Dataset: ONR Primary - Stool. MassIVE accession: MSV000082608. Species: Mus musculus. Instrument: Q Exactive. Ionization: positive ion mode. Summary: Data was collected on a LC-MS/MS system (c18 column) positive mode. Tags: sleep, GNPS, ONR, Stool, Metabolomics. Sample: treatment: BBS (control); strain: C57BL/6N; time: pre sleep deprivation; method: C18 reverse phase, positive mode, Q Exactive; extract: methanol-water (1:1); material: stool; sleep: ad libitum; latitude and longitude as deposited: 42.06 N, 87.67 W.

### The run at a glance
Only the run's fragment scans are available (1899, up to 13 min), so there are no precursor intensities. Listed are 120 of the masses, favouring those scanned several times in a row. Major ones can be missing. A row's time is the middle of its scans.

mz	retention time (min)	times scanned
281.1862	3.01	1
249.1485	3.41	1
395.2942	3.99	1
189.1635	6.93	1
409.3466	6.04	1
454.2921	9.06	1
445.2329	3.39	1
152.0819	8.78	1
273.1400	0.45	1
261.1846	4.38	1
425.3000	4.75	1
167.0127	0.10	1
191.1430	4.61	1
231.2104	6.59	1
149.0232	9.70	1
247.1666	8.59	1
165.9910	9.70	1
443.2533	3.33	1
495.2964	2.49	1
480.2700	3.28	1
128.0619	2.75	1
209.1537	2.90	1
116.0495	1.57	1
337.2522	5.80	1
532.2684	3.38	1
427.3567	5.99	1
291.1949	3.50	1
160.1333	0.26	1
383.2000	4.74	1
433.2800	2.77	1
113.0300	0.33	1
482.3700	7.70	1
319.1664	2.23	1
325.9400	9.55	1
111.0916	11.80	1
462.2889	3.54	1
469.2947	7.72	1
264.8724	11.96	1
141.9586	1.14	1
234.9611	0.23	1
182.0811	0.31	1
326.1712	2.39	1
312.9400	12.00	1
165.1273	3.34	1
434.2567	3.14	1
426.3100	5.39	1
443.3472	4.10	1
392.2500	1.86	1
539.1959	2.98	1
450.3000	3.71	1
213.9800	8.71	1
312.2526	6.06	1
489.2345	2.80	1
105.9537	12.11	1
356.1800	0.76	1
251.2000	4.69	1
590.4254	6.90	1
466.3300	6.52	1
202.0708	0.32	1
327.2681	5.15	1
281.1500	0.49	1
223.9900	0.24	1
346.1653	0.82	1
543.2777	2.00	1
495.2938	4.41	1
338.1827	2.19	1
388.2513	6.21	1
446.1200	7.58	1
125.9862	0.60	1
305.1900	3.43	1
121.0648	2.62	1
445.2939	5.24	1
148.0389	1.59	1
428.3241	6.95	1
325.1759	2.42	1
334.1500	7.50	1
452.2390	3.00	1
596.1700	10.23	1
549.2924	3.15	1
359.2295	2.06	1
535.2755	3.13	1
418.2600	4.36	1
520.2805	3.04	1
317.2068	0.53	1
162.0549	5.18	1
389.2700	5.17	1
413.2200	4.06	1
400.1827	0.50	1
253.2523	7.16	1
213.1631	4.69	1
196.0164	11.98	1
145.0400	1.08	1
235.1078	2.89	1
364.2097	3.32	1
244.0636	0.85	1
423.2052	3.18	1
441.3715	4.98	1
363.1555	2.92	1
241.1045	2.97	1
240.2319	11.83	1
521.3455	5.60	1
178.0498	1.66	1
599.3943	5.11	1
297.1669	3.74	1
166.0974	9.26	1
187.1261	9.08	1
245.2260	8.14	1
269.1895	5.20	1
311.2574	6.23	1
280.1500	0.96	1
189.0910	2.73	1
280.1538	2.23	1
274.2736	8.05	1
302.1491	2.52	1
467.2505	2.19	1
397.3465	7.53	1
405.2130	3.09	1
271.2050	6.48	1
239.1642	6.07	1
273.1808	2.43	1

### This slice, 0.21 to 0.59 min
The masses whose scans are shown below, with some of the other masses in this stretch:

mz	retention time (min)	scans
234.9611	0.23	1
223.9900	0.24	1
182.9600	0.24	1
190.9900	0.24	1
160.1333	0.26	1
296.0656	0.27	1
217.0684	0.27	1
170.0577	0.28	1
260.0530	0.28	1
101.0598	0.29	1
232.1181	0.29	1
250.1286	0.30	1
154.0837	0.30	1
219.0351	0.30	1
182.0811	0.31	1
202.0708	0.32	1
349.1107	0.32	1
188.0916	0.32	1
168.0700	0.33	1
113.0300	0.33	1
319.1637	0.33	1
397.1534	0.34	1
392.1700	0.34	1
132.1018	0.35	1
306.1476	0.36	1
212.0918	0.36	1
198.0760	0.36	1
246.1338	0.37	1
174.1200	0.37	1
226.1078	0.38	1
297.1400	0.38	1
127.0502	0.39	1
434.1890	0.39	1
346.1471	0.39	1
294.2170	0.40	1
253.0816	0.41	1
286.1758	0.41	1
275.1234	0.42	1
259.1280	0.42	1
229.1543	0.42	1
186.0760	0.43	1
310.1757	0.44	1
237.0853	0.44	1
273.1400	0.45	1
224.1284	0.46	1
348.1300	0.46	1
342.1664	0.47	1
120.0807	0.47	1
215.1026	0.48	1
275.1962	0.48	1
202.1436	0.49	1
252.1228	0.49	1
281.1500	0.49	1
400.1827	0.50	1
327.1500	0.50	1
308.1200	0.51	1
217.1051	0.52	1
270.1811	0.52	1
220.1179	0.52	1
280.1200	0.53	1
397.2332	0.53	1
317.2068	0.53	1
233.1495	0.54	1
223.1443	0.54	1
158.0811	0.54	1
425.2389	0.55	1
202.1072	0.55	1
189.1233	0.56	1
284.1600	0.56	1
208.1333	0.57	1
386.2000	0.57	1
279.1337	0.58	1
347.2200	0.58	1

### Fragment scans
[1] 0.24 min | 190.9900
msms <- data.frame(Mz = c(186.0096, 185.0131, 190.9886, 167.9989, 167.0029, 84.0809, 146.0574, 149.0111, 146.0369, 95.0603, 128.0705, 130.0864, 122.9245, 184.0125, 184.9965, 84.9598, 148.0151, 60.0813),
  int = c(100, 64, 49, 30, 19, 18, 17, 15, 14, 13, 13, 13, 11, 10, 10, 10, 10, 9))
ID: Unassigned.

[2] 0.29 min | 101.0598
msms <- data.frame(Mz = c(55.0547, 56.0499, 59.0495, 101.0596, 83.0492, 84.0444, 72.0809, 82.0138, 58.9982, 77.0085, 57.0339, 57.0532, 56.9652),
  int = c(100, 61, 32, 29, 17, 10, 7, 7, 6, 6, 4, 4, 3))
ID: Likely formula C5H8O2 ([M+H]+, ion C5H9O2+).
Candidates for C5H8O2 [M+H]+, with the chance of each: 24% 5-valerolactone, O=C1CCCCO1; 5% 4-pentenoic acid, C=CCCC(=O)O; 5% Gamma-Valerolactone, CC1CCC(=O)O1; 3% Glutaraldehyde, O=CCCCC=O; 63% other
Peak formulas, by exact mass: 55.0547 C4H7+ loss of CH2O2; 59.0495 C3H7O+ loss of C2H2O; 83.0492 C5H7O+ loss of H2O; 101.0596 precursor

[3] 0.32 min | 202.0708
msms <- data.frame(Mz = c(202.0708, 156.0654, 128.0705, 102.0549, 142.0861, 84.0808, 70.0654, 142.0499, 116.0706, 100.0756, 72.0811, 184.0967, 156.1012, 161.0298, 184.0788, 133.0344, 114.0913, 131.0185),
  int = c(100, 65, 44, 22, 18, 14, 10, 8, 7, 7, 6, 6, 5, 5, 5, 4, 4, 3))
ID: The ion is C8H12NO5+.
Peak formulas, by exact mass: 70.0654 C4H8N+; 72.0811 C4H10N+; 84.0808 C5H10N+; 100.0756 C5H10NO+; 102.0549 C4H8NO2+; 114.0913 C6H12NO+ loss of C2O4; 116.0706 C5H10NO2+ loss of C3H2O3; 128.0705 C6H10NO2+ loss of C2H2O3; 142.0499 C6H8NO3+ loss of C2H4O2; 156.0654 C7H10NO3+ loss of CH2O2; 202.0708 precursor

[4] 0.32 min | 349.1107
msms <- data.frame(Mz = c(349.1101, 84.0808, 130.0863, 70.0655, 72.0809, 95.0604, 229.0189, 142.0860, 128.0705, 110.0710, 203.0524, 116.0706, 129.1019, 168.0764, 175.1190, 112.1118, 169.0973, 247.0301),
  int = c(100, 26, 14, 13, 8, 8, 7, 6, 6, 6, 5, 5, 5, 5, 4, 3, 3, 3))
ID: Mass differences fit C6H10O4 to 203.0524. Low-mass fragments fit 169.0973 C8H13N2O2+, 168.0764 C7H10N3O2+, 142.0860 C7H12NO2+, 130.0863 C6H12NO2+, 128.0705 C6H10NO2+, 116.0706 C5H10NO2+, 112.1118 C7H14N+, 110.0710 C5H8N3+, 95.0604 C5H7N2+, 84.0808 C5H10N+, 72.0809 C4H10N+, 70.0655 C4H8N+.

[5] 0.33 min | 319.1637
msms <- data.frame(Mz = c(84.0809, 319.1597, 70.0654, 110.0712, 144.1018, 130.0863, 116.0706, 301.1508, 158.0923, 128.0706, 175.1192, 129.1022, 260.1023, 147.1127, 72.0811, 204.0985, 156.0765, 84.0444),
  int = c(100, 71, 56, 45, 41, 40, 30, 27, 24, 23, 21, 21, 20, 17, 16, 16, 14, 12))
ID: Low-mass fragments fit 158.0923 C6H12N3O2+, 156.0765 C6H10N3O2+, 147.1127 C6H15N2O2+, 144.1018 C7H14NO2+, 130.0863 C6H12NO2+, 129.1022 C6H13N2O+, 128.0706 C6H10NO2+, 116.0706 C5H10NO2+, 110.0712 C5H8N3+, 84.0809 C5H10N+, 84.0444 C4H6NO+, 72.0811 C4H10N+, 70.0654 C4H8N+.

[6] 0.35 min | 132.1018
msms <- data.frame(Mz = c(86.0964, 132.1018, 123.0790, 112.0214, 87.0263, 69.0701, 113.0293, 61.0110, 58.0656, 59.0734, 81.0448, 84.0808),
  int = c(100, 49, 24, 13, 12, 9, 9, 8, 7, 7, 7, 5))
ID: Likely formula C6H13NO2 ([M+H]+, ion C6H14NO2+). Class: Carboxylic acids and derivatives.
Candidates for C6H13NO2 [M+H]+, with the chance of each: 29% Leucine, CC(C)CC(N)C(=O)O; 13% Isoleucine, CCC(C)C(N)C(=O)O; 3% Norleucine, CCCCC(N)C(=O)O; 55% other
Peak formulas, by exact mass: 58.0656 C3H8N+ loss of C3H6O2; 69.0701 C5H9+ loss of CH5NO2; 84.0808 C5H10N+ loss of CH4O2; 86.0964 C5H12N+ loss of CH2O2; 132.1018 precursor

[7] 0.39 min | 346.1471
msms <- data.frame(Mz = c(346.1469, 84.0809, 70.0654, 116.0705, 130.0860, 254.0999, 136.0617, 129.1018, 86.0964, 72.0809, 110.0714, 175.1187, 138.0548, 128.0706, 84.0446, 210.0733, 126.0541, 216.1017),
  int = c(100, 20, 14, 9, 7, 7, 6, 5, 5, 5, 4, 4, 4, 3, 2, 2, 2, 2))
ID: Low-mass fragments fit 138.0548 C7H8NO2+, 136.0617 C5H6N5+, 128.0706 C6H10NO2+, 116.0705 C5H10NO2+, 110.0714 C5H8N3+, 86.0964 C5H12N+, 84.0809 C5H10N+, 84.0446 C4H6NO+, 72.0809 C4H10N+, 70.0654 C4H8N+.

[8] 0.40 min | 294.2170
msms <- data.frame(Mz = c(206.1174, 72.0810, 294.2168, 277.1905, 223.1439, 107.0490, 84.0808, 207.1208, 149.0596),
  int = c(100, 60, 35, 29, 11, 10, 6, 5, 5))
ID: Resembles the [M+H]+ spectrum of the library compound (NCCCCNCCCNC(=O)C=Cc1ccccc1, m/z 276.2070); the precursor differs by +H2O. That gives C16H28N3O2+. Likely change: water added: a hydrated form, or a less dehydrated ion of the same compound. The scaffold is a hypothesis.
Peak formulas, by exact mass: 72.0810 C4H10N+; 149.0596 C9H9O2+; 206.1174 C12H16NO2+ loss of C4H12N2; 223.1439 C12H19N2O2+ loss of C4H9N; 277.1905 C16H25N2O2+ loss of NH3; 294.2168 precursor

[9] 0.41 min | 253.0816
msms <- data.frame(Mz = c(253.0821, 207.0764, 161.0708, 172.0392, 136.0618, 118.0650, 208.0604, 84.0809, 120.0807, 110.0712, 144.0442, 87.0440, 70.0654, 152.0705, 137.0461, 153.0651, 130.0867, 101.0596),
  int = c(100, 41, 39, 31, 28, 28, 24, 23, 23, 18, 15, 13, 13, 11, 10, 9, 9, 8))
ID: Likely formula C11H12N2O5 ([M+H]+, ion C11H13N2O5+).
Candidates for C11H12N2O5 [M+H]+, with the chance of each: 10% 2-[(2-aminobenzoyl)amino]butanedioic acid, Nc1ccccc1C(=O)NC(CC(=O)O)C(=O)O; 90% other
Peak formulas, by exact mass: 70.0654 C4H8N+; 84.0809 C5H10N+; 87.0440 C4H7O2+; 101.0596 C5H9O2+; 118.0650 C8H8N+; 120.0807 C8H10N+; 144.0442 C9H6NO+; 152.0705 C8H10NO2+; 153.0651 C7H9N2O2+; 161.0708 C9H9N2O+ loss of C2H4O4; 172.0392 C10H6NO2+; 207.0764 C10H11N2O3+ loss of CH2O2; 208.0604 C10H10NO4+ loss of CH3NO; 253.0821 precursor

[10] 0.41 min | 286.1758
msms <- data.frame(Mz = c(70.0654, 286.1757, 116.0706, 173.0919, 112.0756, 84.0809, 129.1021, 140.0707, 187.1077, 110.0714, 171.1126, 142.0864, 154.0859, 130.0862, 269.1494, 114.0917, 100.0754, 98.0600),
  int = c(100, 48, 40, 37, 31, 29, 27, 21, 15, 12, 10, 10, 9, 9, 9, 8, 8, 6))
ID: Likely formula C13H23N3O4 ([M+H]+, ion C13H24N3O4+). Class: Carboxylic acids and derivatives.
Candidates for C13H23N3O4 [M+H]+, with the chance of each: 17% NCCCCCC(=O)NCC(=O)N1CCCC1C(=O)O; 7% CC(=O)NC(CCCCN)C(=O)N1CCCC1C(=O)O (in silico); 76% other
Peak formulas, by exact mass: 70.0654 C4H8N+; 84.0809 C5H10N+; 98.0600 C5H8NO+; 100.0754 C5H10NO+; 110.0714 C5H8N3+; 112.0756 C6H10NO+; 114.0917 C6H12NO+; 116.0706 C5H10NO2+; 129.1021 C6H13N2O+; 130.0862 C6H12NO2+; 140.0707 C7H10NO2+; 142.0864 C7H12NO2+; 154.0859 C8H12NO2+; 171.1126 C8H15N2O2+; 173.0919 C7H13N2O3+; 187.1077 C8H15N2O3+ loss of C5H9NO; 269.1494 C13H21N2O4+ loss of NH3; 286.1757 precursor

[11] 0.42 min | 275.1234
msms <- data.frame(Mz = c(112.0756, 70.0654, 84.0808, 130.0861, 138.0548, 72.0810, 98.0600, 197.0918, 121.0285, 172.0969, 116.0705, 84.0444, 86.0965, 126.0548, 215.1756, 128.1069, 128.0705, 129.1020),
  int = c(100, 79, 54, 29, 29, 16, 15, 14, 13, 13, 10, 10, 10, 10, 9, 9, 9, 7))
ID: Likely formula C11H18N2O6 ([M+H]+, ion C11H19N2O6+). Class: Carboxylic acids and derivatives.
Candidates for C11H18N2O6 [M+H]+, with the chance of each: 9% CC(=O)NCCCC(NC(=O)CCC(=O)O)C(=O)O (in silico); 6% CC(=O)NC(CCCNC(=O)CCC(=O)O)C(=O)O (in silico); 85% other
Peak formulas, by exact mass: 70.0654 C4H8N+; 72.0810 C4H10N+; 84.0444 C4H6NO+; 84.0808 C5H10N+; 86.0965 C5H12N+; 98.0600 C5H8NO+; 112.0756 C6H10NO+; 116.0705 C5H10NO2+; 121.0285 C7H5O2+; 126.0548 C6H8NO2+; 128.0705 C6H10NO2+; 128.1069 C7H14NO+; 129.1020 C6H13N2O+; 130.0861 C6H12NO2+; 138.0548 C7H8NO2+; 172.0969 C8H14NO3+; 197.0918 C9H13N2O3+ loss of C2H6O3

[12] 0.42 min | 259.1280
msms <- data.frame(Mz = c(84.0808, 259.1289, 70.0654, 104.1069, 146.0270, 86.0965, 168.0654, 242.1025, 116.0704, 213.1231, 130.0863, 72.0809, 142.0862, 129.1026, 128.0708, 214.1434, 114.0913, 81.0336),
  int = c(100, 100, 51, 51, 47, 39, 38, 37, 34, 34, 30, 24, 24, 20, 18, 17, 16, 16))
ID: Likely formula C11H18N2O5 ([M+H]+, ion C11H19N2O5+).
Candidates for C11H18N2O5 [M+H]+, with the chance of each: 6% 2-(piperidine-2-carbonylamino)pentanedioic acid, O=C(O)CCC(NC(=O)C1CCCCN1)C(=O)O; 4% gamma-L-Glutamyl-L-pipecolic acid, NC(CCC(=O)N1CCCCC1C(=O)O)C(=O)O; 90% other
Peak formulas, by exact mass: 70.0654 C4H8N+; 72.0809 C4H10N+; 81.0336 C5H5O+; 84.0808 C5H10N+; 86.0965 C5H12N+; 104.1069 C5H14NO+; 114.0913 C6H12NO+; 116.0704 C5H10NO2+; 128.0708 C6H10NO2+; 129.1026 C6H13N2O+; 130.0863 C6H12NO2+; 142.0862 C7H12NO2+; 168.0654 C8H10NO3+ loss of C3H9NO2; 213.1231 C10H17N2O3+ loss of CH2O2; 242.1025 C11H16NO5+ loss of NH3; 259.1289 precursor

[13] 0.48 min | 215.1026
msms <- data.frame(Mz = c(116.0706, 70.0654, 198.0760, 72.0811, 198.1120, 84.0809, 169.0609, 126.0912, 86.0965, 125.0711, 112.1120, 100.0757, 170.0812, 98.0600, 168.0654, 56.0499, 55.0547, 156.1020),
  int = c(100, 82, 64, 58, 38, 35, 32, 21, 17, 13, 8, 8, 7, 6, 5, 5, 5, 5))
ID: Likely formula C9H14N2O4 ([M+H]+, ion C9H15N2O4+). Class: Carboxylic acids and derivatives.
Candidates for C9H14N2O4 [M+H]+, with the chance of each: 16% NC(=O)CCC(=O)N1CCCC1C(=O)O (in silico); 84% other
Peak formulas, by exact mass: 55.0547 C4H7+; 56.0499 C3H6N+; 70.0654 C4H8N+; 72.0811 C4H10N+; 84.0809 C5H10N+; 86.0965 C5H12N+; 98.0600 C5H8NO+; 100.0757 C5H10NO+; 112.1120 C7H14N+; 116.0706 C5H10NO2+ loss of C4H5NO2; 125.0711 C6H9N2O+ loss of C3H6O3; 126.0912 C7H12NO+ loss of C2H3NO3; 156.1020 C8H14NO2+ loss of CHNO2; 168.0654 C8H10NO3+ loss of CH5NO; 169.0609 C7H9N2O3+ loss of C2H6O; 170.0812 C8H12NO3+ loss of CH3NO; 198.0760 C9H12NO4+ loss of NH3

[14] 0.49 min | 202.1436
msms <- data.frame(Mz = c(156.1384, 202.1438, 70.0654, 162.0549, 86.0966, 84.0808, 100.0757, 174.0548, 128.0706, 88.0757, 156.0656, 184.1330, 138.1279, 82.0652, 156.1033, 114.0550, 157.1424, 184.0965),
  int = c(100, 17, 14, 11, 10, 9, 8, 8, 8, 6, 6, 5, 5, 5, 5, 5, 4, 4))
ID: Likely formula C10H19NO3 ([M+H]+, ion C10H20NO3+). Class: Carboxylic acids and derivatives.
Peak formulas, by exact mass: 70.0654 C4H8N+; 82.0652 C5H8N+; 84.0808 C5H10N+; 86.0966 C5H12N+; 88.0757 C4H10NO+; 100.0757 C5H10NO+; 114.0550 C5H8NO2+ loss of C5H12O; 128.0706 C6H10NO2+ loss of C4H10O; 138.1279 C9H16N+ loss of CH2O2 + H2O; 156.1384 C9H18NO+ loss of CH2O2; 184.1330 C10H18NO2+ loss of H2O; 202.1438 precursor

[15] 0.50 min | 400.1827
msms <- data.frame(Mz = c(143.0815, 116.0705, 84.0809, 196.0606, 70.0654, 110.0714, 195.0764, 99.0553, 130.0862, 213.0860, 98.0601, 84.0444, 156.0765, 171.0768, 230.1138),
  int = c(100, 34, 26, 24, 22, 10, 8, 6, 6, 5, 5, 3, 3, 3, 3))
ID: Candidate ion formulas, none certain: C16H26N5O7+ 0.59. Top candidate: [M+H]+ of C16H25N5O7. If C16H26N5O7+: fragment formulas: 196.0606 C9H10NO4+, 195.0764 C9H11N2O3+, 143.0815 C6H11N2O2+, 130.0862 C6H12NO2+, 116.0705 C5H10NO2+, 110.0714 C5H8N3+, 99.0553 C4H7N2O+, 98.0601 C5H8NO+, 84.0809 C5H10N+, 70.0654 C4H8N+.

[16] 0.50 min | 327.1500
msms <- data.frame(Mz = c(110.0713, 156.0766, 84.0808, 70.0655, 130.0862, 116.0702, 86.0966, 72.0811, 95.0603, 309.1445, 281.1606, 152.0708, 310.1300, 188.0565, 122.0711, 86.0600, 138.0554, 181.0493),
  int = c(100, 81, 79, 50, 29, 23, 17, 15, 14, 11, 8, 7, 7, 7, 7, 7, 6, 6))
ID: Low-mass fragments fit 156.0766 C6H10N3O2+, 152.0708 C8H10NO2+, 138.0554 C7H8NO2+, 130.0862 C6H12NO2+, 122.0711 C6H8N3+, 116.0702 C5H10NO2+, 110.0713 C5H8N3+, 95.0603 C5H7N2+, 86.0966 C5H12N+, 86.0600 C4H8NO+, 84.0808 C5H10N+, 72.0811 C4H10N+, 70.0655 C4H8N+.

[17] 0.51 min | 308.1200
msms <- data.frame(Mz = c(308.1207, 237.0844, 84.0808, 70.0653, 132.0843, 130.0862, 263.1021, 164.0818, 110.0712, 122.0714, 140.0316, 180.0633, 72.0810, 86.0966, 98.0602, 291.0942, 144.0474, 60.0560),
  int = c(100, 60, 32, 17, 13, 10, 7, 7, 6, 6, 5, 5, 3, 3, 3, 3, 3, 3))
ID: Likely formula C12H19N3O5 ([M+Na]+, ion C12H19N3NaO5+).
Peak formulas, by exact mass: 70.0653 C4H8N+; 72.0810 C4H10N+; 84.0808 C5H10N+; 86.0966 C5H12N+; 98.0602 C5H8NO+; 110.0712 C5H8N3+; 122.0714 C6H8N3+; 130.0862 C6H12NO2+; 140.0316 C4H7NNaO3+; 164.0818 C8H10N3O+; 180.0633 C7H11NNaO3+; 237.0844 C9H14N2NaO4+ loss of C3H5NO; 291.0942 C12H16N2NaO5+ loss of NH3; 308.1207 precursor

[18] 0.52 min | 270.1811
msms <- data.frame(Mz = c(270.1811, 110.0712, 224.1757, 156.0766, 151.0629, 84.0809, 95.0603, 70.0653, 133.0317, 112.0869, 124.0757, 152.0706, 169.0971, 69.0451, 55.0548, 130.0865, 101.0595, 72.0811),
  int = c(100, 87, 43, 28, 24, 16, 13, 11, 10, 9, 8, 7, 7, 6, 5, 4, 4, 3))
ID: Likely formula C13H23N3O3 ([M+H]+, ion C13H24N3O3+). Class: Carboxylic acids and derivatives.
Peak formulas, by exact mass: 55.0548 C4H7+; 69.0451 C3H5N2+; 70.0653 C4H8N+; 84.0809 C5H10N+; 95.0603 C5H7N2+; 101.0595 C5H9O2+; 110.0712 C5H8N3+; 112.0869 C5H10N3+; 124.0757 C7H10NO+; 130.0865 C6H12NO2+; 151.0629 C8H9NO2+•; 152.0706 C8H10NO2+; 156.0766 C6H10N3O2+; 169.0971 C8H13N2O2+; 224.1757 C12H22N3O+ loss of CH2O2; 270.1811 precursor

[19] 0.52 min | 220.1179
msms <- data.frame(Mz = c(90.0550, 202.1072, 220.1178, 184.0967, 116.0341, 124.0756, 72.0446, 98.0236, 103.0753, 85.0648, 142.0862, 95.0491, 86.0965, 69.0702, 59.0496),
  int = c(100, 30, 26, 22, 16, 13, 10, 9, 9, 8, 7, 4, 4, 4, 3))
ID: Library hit: pantothenic acid; C9H17NO5; [M+H]+; CC(C)(CO)C(O)C(=O)NCCC(=O)O. Stereochemistry is not determined. Class: Organooxygen compounds.
Peak formulas, by exact mass: 59.0496 C3H7O+; 69.0702 C5H9+; 72.0446 C3H6NO+; 85.0648 C5H9O+; 86.0965 C5H12N+; 90.0550 C3H8NO2+; 95.0491 C6H7O+; 98.0236 C4H4NO2+; 103.0753 C5H11O2+; 116.0341 C4H6NO3+; 124.0756 C7H10NO+; 142.0862 C7H12NO2+ loss of C2H6O3; 184.0967 C9H14NO3+ loss of 2 H2O; 202.1072 C9H16NO4+ loss of H2O; 220.1178 precursor

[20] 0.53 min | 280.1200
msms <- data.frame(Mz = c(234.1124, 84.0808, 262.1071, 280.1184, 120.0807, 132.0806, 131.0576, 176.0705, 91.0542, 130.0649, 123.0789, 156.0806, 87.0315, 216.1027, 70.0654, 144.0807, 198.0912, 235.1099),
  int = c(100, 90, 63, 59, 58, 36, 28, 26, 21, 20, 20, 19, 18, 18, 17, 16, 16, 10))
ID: Reads as metal adduct ion.

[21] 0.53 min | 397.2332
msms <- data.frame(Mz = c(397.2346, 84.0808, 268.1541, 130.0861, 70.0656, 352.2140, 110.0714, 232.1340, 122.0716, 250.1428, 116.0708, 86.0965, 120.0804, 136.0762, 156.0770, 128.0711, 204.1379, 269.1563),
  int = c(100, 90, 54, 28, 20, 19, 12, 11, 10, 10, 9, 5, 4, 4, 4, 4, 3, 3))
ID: Candidate ion formulas, none certain: C19H30N6NaO2+ 0.30. Low-mass fragments fit 130.0861 C6H12NO2+, 116.0708 C5H10NO2+, 110.0714 C5H8N3+, 86.0965 C5H12N+, 84.0808 C5H10N+, 70.0656 C4H8N+.

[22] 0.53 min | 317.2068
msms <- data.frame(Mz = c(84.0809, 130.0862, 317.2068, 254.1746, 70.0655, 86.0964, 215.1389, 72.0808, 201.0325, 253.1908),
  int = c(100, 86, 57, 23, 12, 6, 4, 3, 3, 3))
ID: Likely formula C15H28N2O5 ([M+H]+, ion C15H29N2O5+). Class: Carboxylic acids and derivatives.
Peak formulas, by exact mass: 70.0655 C4H8N+; 84.0809 C5H10N+; 86.0964 C5H12N+; 130.0862 C6H12NO2+; 215.1389 C10H19N2O3+; 254.1746 C14H24NO3+ loss of CH5NO2; 317.2068 precursor

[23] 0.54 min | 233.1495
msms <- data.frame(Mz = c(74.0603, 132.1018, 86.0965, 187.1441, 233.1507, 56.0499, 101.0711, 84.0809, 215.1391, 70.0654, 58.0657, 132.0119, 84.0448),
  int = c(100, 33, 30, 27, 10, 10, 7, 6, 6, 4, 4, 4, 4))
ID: Likely formula C10H20N2O4 ([M+H]+, ion C10H21N2O4+).
Peak formulas, by exact mass: 56.0499 C3H6N+; 70.0654 C4H8N+; 74.0603 C3H8NO+; 84.0809 C5H10N+; 86.0965 C5H12N+; 101.0711 C4H9N2O+; 132.1018 C6H14NO2+; 187.1441 C9H19N2O2+ loss of CH2O2; 215.1391 C10H19N2O3+ loss of H2O; 233.1507 precursor

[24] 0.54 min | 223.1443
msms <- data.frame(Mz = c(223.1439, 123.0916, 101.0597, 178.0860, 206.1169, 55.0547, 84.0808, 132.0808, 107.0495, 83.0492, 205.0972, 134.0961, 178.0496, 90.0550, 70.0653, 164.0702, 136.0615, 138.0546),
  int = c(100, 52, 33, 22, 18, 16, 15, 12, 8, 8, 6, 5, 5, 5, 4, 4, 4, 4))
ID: Best ion formula, uncertain: C12H19N2O2+.
Peak formulas, by exact mass: 55.0547 C4H7+; 70.0653 C4H8N+; 83.0492 C5H7O+; 84.0808 C5H10N+; 90.0550 C3H8NO2+; 101.0597 C5H9O2+; 107.0495 C7H7O+; 123.0916 C7H11N2+; 132.0808 C9H10N+ loss of C3H9NO2; 134.0961 C9H12N+ loss of C3H7NO2; 138.0546 C7H8NO2+ loss of C5H11N; 164.0702 C9H10NO2+ loss of C3H9N; 178.0860 C10H12NO2+ loss of C2H7N; 206.1169 C12H16NO2+ loss of NH3; 223.1439 precursor

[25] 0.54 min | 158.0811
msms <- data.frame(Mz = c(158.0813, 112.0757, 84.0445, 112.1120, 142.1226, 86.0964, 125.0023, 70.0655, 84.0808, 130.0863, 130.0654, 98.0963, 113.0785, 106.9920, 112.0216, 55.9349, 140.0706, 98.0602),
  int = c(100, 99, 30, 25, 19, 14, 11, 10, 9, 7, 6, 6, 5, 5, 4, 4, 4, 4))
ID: The ion is C7H12NO3+. Class: Carboxylic acids and derivatives.
Candidates, with the chance of each: 10% 2-(ethylamino)pentanedioic acid, CCNC(CCC(=O)O)C(=O)O as [M+H-H2O]+; 6% 1-ethyl-5-oxopyrrolidine-2-carboxylic acid, CCN1C(=O)CCC1C(=O)O as [M+H]+; 84% other
Peak formulas, by exact mass: 70.0655 C4H8N+ loss of C3H4O3; 84.0445 C4H6NO+ loss of C3H6O2; 84.0808 C5H10N+ loss of C2H2O3; 86.0964 C5H12N+ loss of C2O3; 98.0602 C5H8NO+ loss of C2H4O2; 112.0757 C6H10NO+ loss of CH2O2; 130.0863 C6H12NO2+ loss of CO; 140.0706 C7H10NO2+ loss of H2O; 158.0813 precursor

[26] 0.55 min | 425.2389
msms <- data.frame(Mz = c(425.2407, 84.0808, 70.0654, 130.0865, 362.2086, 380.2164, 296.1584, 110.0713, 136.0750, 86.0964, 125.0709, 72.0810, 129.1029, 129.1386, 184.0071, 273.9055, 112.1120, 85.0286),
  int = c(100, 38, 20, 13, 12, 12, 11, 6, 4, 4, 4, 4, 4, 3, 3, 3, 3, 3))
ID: Candidate ion formulas, none certain: C20H33N4O6+ 0.27. Low-mass fragments fit 130.0865 C6H12NO2+, 129.1386 C7H17N2+, 129.1029 C6H13N2O+, 125.0709 C6H9N2O+, 112.1120 C7H14N+, 110.0713 C5H8N3+, 86.0964 C5H12N+, 85.0286 C4H5O2+, 84.0808 C5H10N+, 72.0810 C4H10N+, 70.0654 C4H8N+.

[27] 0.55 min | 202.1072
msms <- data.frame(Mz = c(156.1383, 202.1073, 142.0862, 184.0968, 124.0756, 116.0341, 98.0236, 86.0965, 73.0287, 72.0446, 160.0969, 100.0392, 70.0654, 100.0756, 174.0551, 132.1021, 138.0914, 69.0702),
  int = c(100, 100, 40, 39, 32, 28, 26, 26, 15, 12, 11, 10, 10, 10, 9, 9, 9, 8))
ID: Comes out with scan 19, and the two masses fit one molecule, C9H17NO5, as [M+H]+ there and [M+H-H2O]+ here. Likely pantothenic acid, CC(C)(CO)C(O)C(=O)NCCC(=O)O (C9H17NO5, [M+H-H2O]+). Class: Organooxygen compounds.
Candidates for C9H17NO5 [M+H-H2O]+, with the chance of each: 84% pantothenic acid, CC(C)(CO)C(O)C(=O)NCCC(=O)O; 16% other
Peak formulas, by exact mass: 69.0702 C5H9+; 70.0654 C4H8N+; 72.0446 C3H6NO+; 73.0287 C3H5O2+; 86.0965 C5H12N+; 98.0236 C4H4NO2+; 100.0392 C4H6NO2+; 100.0756 C5H10NO+; 116.0341 C4H6NO3+ loss of C5H10O; 124.0756 C7H10NO+ loss of C2H6O3; 132.1021 C6H14NO2+ loss of C3H2O2; 138.0914 C8H12NO+ loss of CH2O2 + H2O; 142.0862 C7H12NO2+ loss of C2H4O2; 160.0969 C7H14NO3+ loss of C2H2O; 184.0968 C9H14NO3+ loss of H2O; 202.1073 precursor

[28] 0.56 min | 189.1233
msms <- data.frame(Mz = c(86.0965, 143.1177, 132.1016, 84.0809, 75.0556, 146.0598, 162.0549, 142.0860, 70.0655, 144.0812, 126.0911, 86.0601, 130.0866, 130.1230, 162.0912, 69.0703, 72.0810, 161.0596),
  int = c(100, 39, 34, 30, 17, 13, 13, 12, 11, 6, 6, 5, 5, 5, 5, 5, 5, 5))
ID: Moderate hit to Gly-Ile, CCC(C)C(N=C(O)CN)C(=O)O; C8H16N2O3 as [M+H]+. The formula is firmer than the structure. Compound class: Organic acids and derivatives / Carboxylic acids and derivatives.
Peak formulas, by exact mass: 69.0703 C5H9+; 70.0655 C4H8N+; 72.0810 C4H10N+; 75.0556 C2H7N2O+; 84.0809 C5H10N+; 86.0965 C5H12N+; 126.0911 C7H12NO+ loss of CH5NO2; 130.0866 C6H12NO2+ loss of C2H5NO; 132.1016 C6H14NO2+ loss of C2H3NO; 143.1177 C7H15N2O+ loss of CH2O2

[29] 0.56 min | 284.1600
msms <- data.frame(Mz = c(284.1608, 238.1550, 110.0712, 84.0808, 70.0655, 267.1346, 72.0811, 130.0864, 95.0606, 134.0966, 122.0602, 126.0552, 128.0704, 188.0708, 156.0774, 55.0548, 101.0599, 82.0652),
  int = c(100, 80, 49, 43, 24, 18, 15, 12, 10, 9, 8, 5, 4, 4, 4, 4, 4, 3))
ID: The ion is C13H22N3O4+.
Peak formulas, by exact mass: 55.0548 C4H7+; 70.0655 C4H8N+; 72.0811 C4H10N+; 82.0652 C5H8N+; 84.0808 C5H10N+; 95.0606 C5H7N2+; 101.0599 C5H9O2+; 110.0712 C5H8N3+; 122.0602 C7H8NO+; 126.0552 C6H8NO2+; 128.0704 C6H10NO2+; 130.0864 C6H12NO2+; 134.0966 C9H12N+; 156.0774 C6H10N3O2+; 188.0708 C11H10NO2+; 238.1550 C12H20N3O2+ loss of CH2O2; 267.1346 C13H19N2O4+ loss of NH3; 284.1608 precursor

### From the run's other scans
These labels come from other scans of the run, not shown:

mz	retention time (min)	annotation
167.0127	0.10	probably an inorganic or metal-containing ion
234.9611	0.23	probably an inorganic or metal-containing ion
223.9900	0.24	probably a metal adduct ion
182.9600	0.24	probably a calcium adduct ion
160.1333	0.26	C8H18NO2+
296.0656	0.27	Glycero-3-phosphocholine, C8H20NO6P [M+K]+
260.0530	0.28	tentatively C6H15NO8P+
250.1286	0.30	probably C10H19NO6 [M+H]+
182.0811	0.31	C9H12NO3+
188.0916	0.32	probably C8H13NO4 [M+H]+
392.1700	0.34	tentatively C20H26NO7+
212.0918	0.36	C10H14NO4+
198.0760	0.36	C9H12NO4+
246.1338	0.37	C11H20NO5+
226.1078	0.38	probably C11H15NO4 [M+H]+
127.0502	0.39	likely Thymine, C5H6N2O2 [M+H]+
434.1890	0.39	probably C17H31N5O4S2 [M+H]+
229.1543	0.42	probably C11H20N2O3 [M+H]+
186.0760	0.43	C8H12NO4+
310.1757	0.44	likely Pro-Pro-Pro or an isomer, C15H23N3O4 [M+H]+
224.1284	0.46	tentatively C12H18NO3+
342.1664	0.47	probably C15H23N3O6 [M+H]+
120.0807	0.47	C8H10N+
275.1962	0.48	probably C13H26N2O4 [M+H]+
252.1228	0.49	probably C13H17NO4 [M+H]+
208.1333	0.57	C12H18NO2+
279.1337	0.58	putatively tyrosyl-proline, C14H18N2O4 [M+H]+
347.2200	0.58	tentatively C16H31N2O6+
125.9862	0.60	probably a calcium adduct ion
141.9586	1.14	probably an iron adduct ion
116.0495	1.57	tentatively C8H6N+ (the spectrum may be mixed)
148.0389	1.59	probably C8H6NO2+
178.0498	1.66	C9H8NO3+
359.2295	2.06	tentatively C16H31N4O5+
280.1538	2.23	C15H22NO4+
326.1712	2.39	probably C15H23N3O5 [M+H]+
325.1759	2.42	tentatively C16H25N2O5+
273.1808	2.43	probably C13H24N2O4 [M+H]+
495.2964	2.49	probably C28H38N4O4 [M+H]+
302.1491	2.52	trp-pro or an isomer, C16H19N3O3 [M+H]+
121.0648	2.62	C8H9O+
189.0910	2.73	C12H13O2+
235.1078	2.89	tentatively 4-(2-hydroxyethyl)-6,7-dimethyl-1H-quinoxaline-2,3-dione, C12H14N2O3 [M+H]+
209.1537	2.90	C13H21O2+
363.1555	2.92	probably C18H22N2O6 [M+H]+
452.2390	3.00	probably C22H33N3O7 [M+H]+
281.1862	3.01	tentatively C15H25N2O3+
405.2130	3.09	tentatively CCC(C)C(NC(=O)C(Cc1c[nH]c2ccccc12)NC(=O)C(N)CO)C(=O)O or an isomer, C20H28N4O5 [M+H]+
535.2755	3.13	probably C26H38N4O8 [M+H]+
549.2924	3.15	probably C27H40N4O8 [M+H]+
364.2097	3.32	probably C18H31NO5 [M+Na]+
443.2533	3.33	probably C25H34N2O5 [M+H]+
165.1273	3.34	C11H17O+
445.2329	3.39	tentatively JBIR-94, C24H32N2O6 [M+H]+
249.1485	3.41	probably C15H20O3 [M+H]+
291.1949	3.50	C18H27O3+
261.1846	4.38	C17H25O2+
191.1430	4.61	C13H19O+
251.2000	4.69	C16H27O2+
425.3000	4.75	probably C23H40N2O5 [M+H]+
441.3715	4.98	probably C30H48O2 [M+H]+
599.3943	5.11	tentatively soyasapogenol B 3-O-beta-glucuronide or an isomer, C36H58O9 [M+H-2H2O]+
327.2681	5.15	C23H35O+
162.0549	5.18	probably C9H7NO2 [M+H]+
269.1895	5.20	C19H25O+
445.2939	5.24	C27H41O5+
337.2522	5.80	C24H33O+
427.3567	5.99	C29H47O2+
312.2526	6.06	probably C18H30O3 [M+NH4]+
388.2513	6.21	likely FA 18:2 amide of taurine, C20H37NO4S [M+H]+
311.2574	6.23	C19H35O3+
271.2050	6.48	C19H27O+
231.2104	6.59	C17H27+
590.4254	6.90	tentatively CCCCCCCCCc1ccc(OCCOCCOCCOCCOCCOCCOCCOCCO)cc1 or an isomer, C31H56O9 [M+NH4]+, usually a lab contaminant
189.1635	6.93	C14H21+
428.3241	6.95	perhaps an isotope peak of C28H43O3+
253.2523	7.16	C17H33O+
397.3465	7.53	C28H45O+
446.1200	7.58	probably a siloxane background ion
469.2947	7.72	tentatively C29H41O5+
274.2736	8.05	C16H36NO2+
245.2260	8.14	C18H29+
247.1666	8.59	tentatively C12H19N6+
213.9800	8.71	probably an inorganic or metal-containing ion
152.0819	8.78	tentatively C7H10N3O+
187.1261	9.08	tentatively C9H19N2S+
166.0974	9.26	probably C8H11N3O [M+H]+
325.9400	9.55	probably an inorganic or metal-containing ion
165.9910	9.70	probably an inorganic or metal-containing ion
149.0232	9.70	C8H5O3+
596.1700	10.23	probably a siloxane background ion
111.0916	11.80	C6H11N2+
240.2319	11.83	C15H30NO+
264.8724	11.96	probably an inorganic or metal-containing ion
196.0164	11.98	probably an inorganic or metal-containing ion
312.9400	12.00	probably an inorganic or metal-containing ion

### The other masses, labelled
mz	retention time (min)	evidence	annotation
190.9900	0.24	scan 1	unlabelled
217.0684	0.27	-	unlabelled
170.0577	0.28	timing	probably [M+K]+ of the molecule that gives 132.1018 (C6H13NO2)
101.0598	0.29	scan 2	probably C5H8O2 [M+H]+
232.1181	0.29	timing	probably [M+H-H2O]+ of the molecule that gives 250.1286 (C10H19NO6)
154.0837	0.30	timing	probably [M+Na]+ of the molecule that gives 132.1018 (C6H13NO2)
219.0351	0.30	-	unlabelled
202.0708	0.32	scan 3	C8H12NO5+
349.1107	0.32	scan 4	unlabelled
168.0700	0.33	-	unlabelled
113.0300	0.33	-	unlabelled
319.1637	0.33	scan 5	unlabelled
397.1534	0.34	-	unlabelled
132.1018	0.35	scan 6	probably C6H13NO2 [M+H]+
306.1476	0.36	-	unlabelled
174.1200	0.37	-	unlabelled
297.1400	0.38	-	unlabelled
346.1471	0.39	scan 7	unlabelled
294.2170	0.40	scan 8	C16H28N3O2+
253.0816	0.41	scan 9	probably C11H12N2O5 [M+H]+
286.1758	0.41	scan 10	probably C13H23N3O4 [M+H]+
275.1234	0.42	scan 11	probably C11H18N2O6 [M+H]+
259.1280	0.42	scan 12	probably C11H18N2O5 [M+H]+
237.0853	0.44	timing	probably [M+Na]+ of the molecule that gives 215.1026 (C9H14N2O4)
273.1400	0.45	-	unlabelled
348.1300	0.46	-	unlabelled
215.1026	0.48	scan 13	probably C9H14N2O4 [M+H]+
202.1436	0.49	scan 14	probably C10H19NO3 [M+H]+
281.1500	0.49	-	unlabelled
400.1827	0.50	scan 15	unlabelled
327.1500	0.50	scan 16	unlabelled
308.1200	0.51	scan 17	probably C12H19N3O5 [M+Na]+
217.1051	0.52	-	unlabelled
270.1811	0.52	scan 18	probably C13H23N3O3 [M+H]+
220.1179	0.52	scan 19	putatively pantothenic acid, C9H17NO5 [M+H]+
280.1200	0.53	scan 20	probably a metal adduct ion
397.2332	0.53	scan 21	unlabelled
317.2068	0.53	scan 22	probably C15H28N2O5 [M+H]+
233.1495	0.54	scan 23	probably C10H20N2O4 [M+H]+
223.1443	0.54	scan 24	tentatively C12H19N2O2+
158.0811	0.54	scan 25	C7H12NO3+
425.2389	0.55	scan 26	unlabelled
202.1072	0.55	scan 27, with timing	probably [M+H-H2O]+ of the molecule that gives 220.1179 (putatively pantothenic acid)
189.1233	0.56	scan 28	tentatively Gly-Ile or an isomer, C8H16N2O3 [M+H]+
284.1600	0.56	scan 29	C13H22N3O4+
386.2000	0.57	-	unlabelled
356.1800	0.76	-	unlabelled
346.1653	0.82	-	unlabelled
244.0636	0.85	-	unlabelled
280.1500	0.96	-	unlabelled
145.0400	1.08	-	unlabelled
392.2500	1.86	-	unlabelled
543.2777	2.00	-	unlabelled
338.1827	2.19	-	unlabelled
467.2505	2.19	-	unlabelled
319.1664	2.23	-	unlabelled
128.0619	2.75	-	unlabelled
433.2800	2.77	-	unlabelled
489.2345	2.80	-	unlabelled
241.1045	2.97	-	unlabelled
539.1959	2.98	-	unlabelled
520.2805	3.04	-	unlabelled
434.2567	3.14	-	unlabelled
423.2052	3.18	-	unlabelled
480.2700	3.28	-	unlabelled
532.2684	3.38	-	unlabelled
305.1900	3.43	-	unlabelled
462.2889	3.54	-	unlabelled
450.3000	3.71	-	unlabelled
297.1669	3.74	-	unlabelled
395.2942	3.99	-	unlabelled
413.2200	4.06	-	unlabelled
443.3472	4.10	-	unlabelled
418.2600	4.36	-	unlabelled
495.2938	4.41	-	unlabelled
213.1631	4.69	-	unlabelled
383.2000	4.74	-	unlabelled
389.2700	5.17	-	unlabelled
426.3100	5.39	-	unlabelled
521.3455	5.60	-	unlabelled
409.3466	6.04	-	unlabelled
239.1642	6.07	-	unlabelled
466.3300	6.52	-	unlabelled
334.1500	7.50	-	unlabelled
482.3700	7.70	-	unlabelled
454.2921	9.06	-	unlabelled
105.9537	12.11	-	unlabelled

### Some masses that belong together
- At 0.30 min, 2 masses probably come from one molecule, C10H19NO6: 250.1286 [M+H]+ and 232.1181 [M+H-H2O]+.
- At 0.35 min, 3 masses probably come from one molecule, C6H13NO2: 132.1018 [M+H]+, 154.0837 [M+Na]+ and 170.0577 [M+K]+.
- At 0.48 min, 2 masses probably come from one molecule, C9H14N2O4: 215.1026 [M+H]+ and 237.0853 [M+Na]+.
- At 0.52 min, 2 masses probably come from one molecule, putatively pantothenic acid (C9H17NO5): 220.1179 [M+H]+ and 202.1072 [M+H-H2O]+.